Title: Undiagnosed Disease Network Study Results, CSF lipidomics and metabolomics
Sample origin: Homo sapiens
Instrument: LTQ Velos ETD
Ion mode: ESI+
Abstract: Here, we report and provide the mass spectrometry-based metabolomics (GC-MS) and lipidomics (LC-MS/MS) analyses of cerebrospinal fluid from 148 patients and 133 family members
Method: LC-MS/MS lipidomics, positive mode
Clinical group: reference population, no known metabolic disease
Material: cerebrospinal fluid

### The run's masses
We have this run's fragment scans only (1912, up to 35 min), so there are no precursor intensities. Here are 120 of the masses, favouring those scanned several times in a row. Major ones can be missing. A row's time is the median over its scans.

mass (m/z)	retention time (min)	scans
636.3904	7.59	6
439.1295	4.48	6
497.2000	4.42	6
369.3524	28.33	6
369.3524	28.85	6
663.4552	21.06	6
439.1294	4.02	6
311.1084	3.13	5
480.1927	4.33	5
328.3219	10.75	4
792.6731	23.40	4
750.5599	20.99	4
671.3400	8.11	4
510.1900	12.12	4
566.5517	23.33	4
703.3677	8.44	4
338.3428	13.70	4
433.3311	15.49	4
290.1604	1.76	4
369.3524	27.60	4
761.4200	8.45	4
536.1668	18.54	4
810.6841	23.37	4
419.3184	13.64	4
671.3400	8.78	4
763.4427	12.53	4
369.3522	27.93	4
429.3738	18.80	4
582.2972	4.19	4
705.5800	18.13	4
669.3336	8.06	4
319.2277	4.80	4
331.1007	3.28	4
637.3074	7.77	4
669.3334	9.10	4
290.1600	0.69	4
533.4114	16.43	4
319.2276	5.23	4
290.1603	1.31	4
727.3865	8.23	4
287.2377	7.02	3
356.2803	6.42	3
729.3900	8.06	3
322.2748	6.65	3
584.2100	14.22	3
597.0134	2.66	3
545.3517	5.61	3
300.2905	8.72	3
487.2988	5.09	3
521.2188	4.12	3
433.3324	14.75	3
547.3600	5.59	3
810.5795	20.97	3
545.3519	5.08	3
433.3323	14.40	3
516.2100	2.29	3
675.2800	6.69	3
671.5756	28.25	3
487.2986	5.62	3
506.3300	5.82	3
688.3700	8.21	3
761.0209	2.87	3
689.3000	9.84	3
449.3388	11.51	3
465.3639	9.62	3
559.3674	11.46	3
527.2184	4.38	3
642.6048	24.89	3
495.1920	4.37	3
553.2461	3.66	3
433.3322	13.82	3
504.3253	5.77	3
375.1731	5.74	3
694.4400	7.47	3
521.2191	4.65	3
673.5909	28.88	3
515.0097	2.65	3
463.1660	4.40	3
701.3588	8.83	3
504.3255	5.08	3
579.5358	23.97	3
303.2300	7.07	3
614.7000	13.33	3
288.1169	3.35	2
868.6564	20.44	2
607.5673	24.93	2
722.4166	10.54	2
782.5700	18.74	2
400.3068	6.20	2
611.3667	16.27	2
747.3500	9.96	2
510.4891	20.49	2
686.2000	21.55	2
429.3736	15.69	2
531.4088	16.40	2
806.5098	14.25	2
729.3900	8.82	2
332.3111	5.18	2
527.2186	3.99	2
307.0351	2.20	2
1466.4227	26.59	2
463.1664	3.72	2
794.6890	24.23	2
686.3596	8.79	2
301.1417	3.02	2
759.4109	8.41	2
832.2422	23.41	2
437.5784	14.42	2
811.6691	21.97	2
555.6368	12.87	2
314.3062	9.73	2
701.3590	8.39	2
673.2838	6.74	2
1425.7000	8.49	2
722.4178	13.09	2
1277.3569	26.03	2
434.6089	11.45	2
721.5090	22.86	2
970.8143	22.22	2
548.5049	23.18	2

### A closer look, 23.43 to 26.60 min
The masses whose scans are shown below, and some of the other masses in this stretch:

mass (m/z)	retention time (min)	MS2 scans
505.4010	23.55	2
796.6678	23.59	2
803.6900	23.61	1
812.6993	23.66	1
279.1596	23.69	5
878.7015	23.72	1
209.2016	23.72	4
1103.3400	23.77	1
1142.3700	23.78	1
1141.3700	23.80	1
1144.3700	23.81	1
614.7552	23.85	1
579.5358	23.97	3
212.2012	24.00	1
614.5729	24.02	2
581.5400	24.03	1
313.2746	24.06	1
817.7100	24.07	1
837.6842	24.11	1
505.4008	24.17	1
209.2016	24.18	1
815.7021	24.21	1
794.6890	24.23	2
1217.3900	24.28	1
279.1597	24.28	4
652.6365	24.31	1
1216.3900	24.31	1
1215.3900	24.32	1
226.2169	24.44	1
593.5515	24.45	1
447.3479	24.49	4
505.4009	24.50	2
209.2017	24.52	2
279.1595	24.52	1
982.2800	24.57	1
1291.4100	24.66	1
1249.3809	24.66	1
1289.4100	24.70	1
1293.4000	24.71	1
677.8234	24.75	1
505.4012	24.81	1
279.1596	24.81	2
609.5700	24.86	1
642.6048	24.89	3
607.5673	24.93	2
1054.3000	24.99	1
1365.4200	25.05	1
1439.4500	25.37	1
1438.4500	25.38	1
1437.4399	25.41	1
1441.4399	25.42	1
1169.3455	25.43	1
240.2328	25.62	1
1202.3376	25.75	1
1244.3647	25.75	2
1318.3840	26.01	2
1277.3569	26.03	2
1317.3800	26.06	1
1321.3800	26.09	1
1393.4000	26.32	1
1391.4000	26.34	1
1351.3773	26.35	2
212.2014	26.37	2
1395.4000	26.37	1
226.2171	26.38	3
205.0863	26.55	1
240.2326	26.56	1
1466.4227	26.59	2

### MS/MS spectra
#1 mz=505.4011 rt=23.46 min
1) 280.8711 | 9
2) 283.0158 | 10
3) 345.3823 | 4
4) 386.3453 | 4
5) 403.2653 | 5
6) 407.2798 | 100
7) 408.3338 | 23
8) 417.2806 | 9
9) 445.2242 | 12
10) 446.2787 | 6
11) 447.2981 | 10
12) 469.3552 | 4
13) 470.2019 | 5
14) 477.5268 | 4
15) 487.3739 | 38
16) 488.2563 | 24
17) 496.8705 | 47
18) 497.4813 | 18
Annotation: Ion formula probably C30H53N2O4+. A better scan would help confirm this.

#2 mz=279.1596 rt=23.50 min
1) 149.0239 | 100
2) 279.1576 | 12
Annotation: C16H23O4+; most likely C16H22O4 as [M+H]+. No structure assigned. Estimated probability 0.84.
Annotated peaks:
149.0239 C8H5O3+
279.1576 precursor

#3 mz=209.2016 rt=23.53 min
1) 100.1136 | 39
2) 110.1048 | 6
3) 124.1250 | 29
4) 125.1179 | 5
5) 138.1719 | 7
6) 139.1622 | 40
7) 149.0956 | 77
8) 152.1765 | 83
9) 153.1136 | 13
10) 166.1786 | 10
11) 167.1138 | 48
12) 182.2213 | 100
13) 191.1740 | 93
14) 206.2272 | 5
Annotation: Composition C13H25N2+; not identified further. A better scan would help confirm this.

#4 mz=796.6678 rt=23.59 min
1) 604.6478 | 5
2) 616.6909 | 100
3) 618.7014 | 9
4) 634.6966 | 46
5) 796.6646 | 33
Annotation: C47H90NO8+; most likely C47H91NO9 as [M+H-H2O]+. No structure assigned. Estimated probability 0.74.

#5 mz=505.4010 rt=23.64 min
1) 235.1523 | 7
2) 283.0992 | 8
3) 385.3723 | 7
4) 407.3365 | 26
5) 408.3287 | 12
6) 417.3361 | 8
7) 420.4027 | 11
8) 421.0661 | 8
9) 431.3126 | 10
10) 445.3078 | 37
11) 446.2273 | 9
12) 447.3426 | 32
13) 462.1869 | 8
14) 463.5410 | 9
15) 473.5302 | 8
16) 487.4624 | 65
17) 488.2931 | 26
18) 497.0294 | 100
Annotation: Ion formula probably C30H53N2O4+. A better scan would help confirm this.

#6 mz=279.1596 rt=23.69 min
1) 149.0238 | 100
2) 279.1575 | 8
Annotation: C16H23O4+; most likely C16H22O4 as [M+H]+. No structure assigned. Estimated probability 0.85.
Annotated peaks:
149.0238 C8H5O3+
279.1575 precursor

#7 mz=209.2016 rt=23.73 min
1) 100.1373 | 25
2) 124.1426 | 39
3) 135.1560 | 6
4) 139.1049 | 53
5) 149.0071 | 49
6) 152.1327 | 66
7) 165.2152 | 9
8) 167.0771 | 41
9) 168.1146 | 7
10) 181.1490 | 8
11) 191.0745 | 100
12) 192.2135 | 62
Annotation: Composition C13H25N2+; not identified further. A better scan would help confirm this.

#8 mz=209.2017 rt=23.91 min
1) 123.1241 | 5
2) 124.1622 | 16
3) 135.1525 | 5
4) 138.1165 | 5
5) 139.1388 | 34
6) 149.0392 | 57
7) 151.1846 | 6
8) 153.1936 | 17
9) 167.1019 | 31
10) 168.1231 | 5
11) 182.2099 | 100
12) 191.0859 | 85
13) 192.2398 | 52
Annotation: Ion formula probably C13H25N2+. A better scan would help confirm this.

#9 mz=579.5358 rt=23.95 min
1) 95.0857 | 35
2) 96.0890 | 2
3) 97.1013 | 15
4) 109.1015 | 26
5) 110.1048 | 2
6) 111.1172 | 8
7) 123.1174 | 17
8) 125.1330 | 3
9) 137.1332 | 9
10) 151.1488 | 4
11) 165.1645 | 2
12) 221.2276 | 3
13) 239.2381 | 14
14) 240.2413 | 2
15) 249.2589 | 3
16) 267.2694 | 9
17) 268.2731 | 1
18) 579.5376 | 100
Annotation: Ion formula probably C37H71O4+.
Annotated peaks:
95.0857 C7H11+
97.1013 C7H13+
109.1015 C8H13+
111.1172 C8H15+
123.1174 C9H15+
125.1330 C9H17+
137.1332 C10H17+
151.1488 C11H19+
165.1645 C12H21+
221.2276 C16H29+
239.2381 C16H31O+
249.2589 C18H33+
267.2694 C18H35O+
579.5376 precursor

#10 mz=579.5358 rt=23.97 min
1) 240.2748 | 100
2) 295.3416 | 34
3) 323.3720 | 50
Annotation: Composition C37H71O4+; not identified further. A better scan would help confirm this.

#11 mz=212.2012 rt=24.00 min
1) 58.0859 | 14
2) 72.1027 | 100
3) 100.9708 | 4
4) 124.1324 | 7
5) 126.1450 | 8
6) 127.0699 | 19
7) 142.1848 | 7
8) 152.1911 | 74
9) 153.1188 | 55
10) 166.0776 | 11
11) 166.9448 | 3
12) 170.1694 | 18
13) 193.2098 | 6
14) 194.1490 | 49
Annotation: Ion formula probably C13H26NO+.

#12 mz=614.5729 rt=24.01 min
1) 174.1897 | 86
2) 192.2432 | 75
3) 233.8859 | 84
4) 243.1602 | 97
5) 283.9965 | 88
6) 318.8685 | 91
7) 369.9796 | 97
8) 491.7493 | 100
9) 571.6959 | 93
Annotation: Ion formula probably C37H76NO5+. A better scan would help confirm this.

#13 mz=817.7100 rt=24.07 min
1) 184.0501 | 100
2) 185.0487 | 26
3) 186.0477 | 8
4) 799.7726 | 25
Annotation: A weak lead: SM 42:1;O2, C47H95N2O6P, [M+H]+. The selected precursor is its M+2 isotope peak. Estimated probability 0.54.

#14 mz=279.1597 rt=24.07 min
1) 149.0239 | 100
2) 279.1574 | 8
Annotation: C16H23O4+; most likely C16H22O4 as [M+H]+. No structure assigned. Estimated probability 0.84.
Annotated peaks:
149.0239 C8H5O3+
279.1574 precursor

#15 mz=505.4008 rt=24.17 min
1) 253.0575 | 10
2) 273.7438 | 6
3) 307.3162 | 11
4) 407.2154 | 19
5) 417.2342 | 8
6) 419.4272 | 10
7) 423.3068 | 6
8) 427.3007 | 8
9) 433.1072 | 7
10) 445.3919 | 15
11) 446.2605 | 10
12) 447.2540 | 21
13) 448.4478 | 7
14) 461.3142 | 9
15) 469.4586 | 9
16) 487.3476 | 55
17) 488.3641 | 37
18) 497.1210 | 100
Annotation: Ion formula probably C30H53N2O4+. A better scan would help confirm this.

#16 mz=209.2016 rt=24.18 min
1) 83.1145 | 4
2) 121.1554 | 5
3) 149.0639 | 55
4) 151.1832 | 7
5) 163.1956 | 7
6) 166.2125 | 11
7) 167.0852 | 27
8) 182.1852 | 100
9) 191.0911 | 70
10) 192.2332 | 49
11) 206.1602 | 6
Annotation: Composition C13H25N2+; not identified further. A better scan would help confirm this.

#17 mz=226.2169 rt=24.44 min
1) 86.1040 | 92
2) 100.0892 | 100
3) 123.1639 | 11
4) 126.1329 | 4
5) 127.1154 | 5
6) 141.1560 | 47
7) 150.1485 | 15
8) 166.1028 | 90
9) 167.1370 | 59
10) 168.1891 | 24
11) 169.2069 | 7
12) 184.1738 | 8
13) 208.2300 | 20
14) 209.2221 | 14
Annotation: Ion formula probably C14H28NO+. A better scan would help confirm this.

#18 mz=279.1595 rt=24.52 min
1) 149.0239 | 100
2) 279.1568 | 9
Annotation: C16H23O4+; most likely C16H22O4 as [M+H]+. No structure assigned. Estimated probability 0.83.
Annotated peaks:
149.0239 C8H5O3+
279.1568 precursor

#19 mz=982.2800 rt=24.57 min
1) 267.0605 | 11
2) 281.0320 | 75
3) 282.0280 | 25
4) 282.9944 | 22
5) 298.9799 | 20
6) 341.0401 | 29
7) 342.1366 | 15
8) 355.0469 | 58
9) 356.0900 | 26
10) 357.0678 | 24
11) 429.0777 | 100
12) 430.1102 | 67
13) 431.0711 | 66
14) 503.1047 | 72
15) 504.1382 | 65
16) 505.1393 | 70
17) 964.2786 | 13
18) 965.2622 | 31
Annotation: Likely siloxane background ion. A better scan would help confirm this. Estimated probability 0.93.

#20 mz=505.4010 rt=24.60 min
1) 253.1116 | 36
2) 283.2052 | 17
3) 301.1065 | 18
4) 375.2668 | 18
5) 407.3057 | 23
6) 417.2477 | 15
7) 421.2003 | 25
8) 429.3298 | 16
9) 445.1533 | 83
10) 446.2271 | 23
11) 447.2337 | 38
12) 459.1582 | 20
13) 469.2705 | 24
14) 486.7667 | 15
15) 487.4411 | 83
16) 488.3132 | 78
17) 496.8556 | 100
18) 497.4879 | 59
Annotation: Ion formula probably C30H53N2O4+. A better scan would help confirm this.

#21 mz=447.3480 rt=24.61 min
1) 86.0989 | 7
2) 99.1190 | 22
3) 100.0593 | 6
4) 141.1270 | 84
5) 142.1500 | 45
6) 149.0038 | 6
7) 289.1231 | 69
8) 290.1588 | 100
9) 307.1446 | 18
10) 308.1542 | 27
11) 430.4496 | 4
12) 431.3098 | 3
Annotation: Ion formula probably C28H47O4+. Much of the strong signal is not assigned to this ion.

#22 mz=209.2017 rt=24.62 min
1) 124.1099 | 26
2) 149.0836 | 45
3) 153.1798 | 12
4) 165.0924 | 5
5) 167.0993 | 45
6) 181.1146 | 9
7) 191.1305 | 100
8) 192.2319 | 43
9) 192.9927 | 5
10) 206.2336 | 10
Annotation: Composition C13H25N2+; not identified further. A better scan would help confirm this.

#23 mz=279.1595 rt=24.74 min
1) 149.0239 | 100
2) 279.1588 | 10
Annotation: C16H23O4+; most likely C16H22O4 as [M+H]+. No structure assigned. Estimated probability 0.78. Class: Benzene and substituted derivatives.
Candidates for C16H22O4 [M+H]+, with the chance of each:
Diisobutyl phthalate, CC(C)COC(=O)c1ccccc1C(=O)OCC(C)C, p=0.27
Dibutyl phthalate, CCCCOC(=O)c1ccccc1C(=O)OCCCC, p=0.06
Octyl hydrogen phthalate, CCCCCCCCOC(=O)c1ccccc1C(=O)O, p=0.06
something else, p=0.61
Annotated peaks:
149.0239 C8H5O3+
279.1588 precursor

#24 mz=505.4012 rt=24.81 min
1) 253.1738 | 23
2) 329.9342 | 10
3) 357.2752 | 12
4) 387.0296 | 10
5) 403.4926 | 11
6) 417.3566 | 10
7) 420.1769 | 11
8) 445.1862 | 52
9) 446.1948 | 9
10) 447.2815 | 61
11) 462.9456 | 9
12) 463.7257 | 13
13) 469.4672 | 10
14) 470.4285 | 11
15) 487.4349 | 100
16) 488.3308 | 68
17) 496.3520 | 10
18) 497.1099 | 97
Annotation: Ion formula probably C30H53N2O4+. A better scan would help confirm this.

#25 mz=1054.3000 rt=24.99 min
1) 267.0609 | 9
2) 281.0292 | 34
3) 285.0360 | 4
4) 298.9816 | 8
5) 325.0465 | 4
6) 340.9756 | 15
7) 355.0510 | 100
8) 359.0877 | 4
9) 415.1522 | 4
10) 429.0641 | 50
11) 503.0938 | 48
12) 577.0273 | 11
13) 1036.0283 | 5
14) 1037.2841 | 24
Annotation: Likely siloxane background ion. A better scan would help confirm this. Estimated probability 0.93.

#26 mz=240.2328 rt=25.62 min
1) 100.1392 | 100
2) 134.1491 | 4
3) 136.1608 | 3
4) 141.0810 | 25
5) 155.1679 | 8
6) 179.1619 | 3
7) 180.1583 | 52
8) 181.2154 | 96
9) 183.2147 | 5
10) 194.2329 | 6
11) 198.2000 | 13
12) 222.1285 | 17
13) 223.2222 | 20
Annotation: Ion formula probably C15H30NO+. A better scan would help confirm this.

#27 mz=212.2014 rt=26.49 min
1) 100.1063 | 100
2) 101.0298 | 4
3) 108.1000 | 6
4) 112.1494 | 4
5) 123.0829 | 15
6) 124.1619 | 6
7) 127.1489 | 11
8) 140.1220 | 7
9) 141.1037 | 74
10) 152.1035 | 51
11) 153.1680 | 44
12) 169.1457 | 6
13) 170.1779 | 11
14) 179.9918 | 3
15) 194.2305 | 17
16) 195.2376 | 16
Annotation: Ion formula probably C13H26NO+.

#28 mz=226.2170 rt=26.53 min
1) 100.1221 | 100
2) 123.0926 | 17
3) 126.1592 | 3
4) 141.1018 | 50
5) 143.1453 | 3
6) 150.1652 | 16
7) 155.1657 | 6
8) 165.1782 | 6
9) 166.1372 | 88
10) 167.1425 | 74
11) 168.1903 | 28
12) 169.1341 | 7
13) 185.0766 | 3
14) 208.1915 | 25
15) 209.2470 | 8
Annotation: Precursor loses C3H9N to 167.1425. No formula scored well. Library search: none.

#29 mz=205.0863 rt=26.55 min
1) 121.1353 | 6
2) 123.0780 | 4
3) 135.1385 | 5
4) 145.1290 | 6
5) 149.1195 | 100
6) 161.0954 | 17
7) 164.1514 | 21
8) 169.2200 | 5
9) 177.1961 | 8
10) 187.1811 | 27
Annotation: Ion formula probably C12H13O3+. A better scan would help confirm this. Much of the strong signal is not assigned to this ion.

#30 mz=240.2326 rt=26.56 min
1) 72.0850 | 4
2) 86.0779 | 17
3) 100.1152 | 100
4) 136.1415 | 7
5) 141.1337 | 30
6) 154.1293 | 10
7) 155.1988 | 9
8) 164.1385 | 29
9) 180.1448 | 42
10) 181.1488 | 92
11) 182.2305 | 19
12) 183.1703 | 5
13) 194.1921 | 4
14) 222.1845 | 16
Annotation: Ion formula probably C15H30NO+. A better scan would help confirm this.

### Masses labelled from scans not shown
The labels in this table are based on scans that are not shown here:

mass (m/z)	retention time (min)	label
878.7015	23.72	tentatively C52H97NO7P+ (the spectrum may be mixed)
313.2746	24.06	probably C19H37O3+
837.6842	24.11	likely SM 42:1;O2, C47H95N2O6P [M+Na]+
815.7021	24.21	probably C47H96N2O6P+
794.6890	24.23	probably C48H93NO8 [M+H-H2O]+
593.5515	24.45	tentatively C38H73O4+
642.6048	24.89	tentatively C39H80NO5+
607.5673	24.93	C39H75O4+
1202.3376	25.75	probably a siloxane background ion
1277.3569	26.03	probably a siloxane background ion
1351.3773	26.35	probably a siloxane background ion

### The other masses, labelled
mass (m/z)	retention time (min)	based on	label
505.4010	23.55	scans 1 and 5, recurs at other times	tentatively C30H53N2O4+ (perhaps background, or a peak's tail)
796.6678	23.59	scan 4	probably C47H91NO9 [M+H-H2O]+
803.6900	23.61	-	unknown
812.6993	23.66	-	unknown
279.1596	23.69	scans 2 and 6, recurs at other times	probably C16H22O4 [M+H]+ (perhaps background, or a peak's tail)
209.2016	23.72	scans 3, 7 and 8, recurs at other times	probably C13H25N2+ (perhaps background, or a peak's tail)
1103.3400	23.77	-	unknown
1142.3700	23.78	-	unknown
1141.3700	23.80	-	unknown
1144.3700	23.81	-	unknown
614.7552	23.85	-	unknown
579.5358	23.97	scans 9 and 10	tentatively C37H71O4+
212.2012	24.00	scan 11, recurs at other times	tentatively C13H26NO+ (perhaps background, or a peak's tail)
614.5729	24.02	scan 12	tentatively C37H76NO5+
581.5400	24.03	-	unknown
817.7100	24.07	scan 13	perhaps an isotope peak of C47H96N2O6P+
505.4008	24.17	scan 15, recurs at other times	tentatively C30H53N2O4+ (perhaps background, or a peak's tail)
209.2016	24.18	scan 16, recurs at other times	probably C13H25N2+ (perhaps background, or a peak's tail)
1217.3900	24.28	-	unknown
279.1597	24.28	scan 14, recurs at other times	probably C16H22O4 [M+H]+ (perhaps background, or a peak's tail)
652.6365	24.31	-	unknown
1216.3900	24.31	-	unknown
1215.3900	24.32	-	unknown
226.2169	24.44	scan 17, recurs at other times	tentatively C14H28NO+ (perhaps background, or a peak's tail)
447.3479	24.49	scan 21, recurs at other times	tentatively C28H47O4+ (the spectrum may be mixed) (perhaps background, or a peak's tail)
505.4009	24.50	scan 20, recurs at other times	tentatively C30H53N2O4+ (perhaps background, or a peak's tail)
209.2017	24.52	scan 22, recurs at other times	probably C13H25N2+ (perhaps background, or a peak's tail)
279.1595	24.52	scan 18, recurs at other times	probably C16H22O4 [M+H]+ (perhaps background, or a peak's tail)
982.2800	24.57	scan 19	probably a siloxane background ion
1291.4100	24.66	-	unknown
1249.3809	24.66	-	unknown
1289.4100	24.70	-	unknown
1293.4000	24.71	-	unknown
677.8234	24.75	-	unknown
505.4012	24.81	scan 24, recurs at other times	tentatively C30H53N2O4+ (perhaps background, or a peak's tail)
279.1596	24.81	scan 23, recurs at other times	probably C16H22O4 [M+H]+ (perhaps background, or a peak's tail)
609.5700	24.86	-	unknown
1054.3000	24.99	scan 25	probably a siloxane background ion
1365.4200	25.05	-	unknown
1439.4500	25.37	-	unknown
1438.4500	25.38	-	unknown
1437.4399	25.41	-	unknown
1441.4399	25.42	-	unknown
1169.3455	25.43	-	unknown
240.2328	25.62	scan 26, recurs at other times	tentatively C15H30NO+ (perhaps background, or a peak's tail)
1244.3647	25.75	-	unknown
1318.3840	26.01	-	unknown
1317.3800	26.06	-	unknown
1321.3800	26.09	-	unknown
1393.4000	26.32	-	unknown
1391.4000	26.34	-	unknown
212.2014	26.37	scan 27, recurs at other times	tentatively C13H26NO+ (perhaps background, or a peak's tail)
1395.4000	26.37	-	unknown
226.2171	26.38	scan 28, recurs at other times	unknown (perhaps background, or a peak's tail)
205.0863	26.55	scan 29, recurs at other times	tentatively C12H13O3+ (the spectrum may be mixed) (perhaps background, or a peak's tail)
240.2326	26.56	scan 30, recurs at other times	tentatively C15H30NO+ (perhaps background, or a peak's tail)
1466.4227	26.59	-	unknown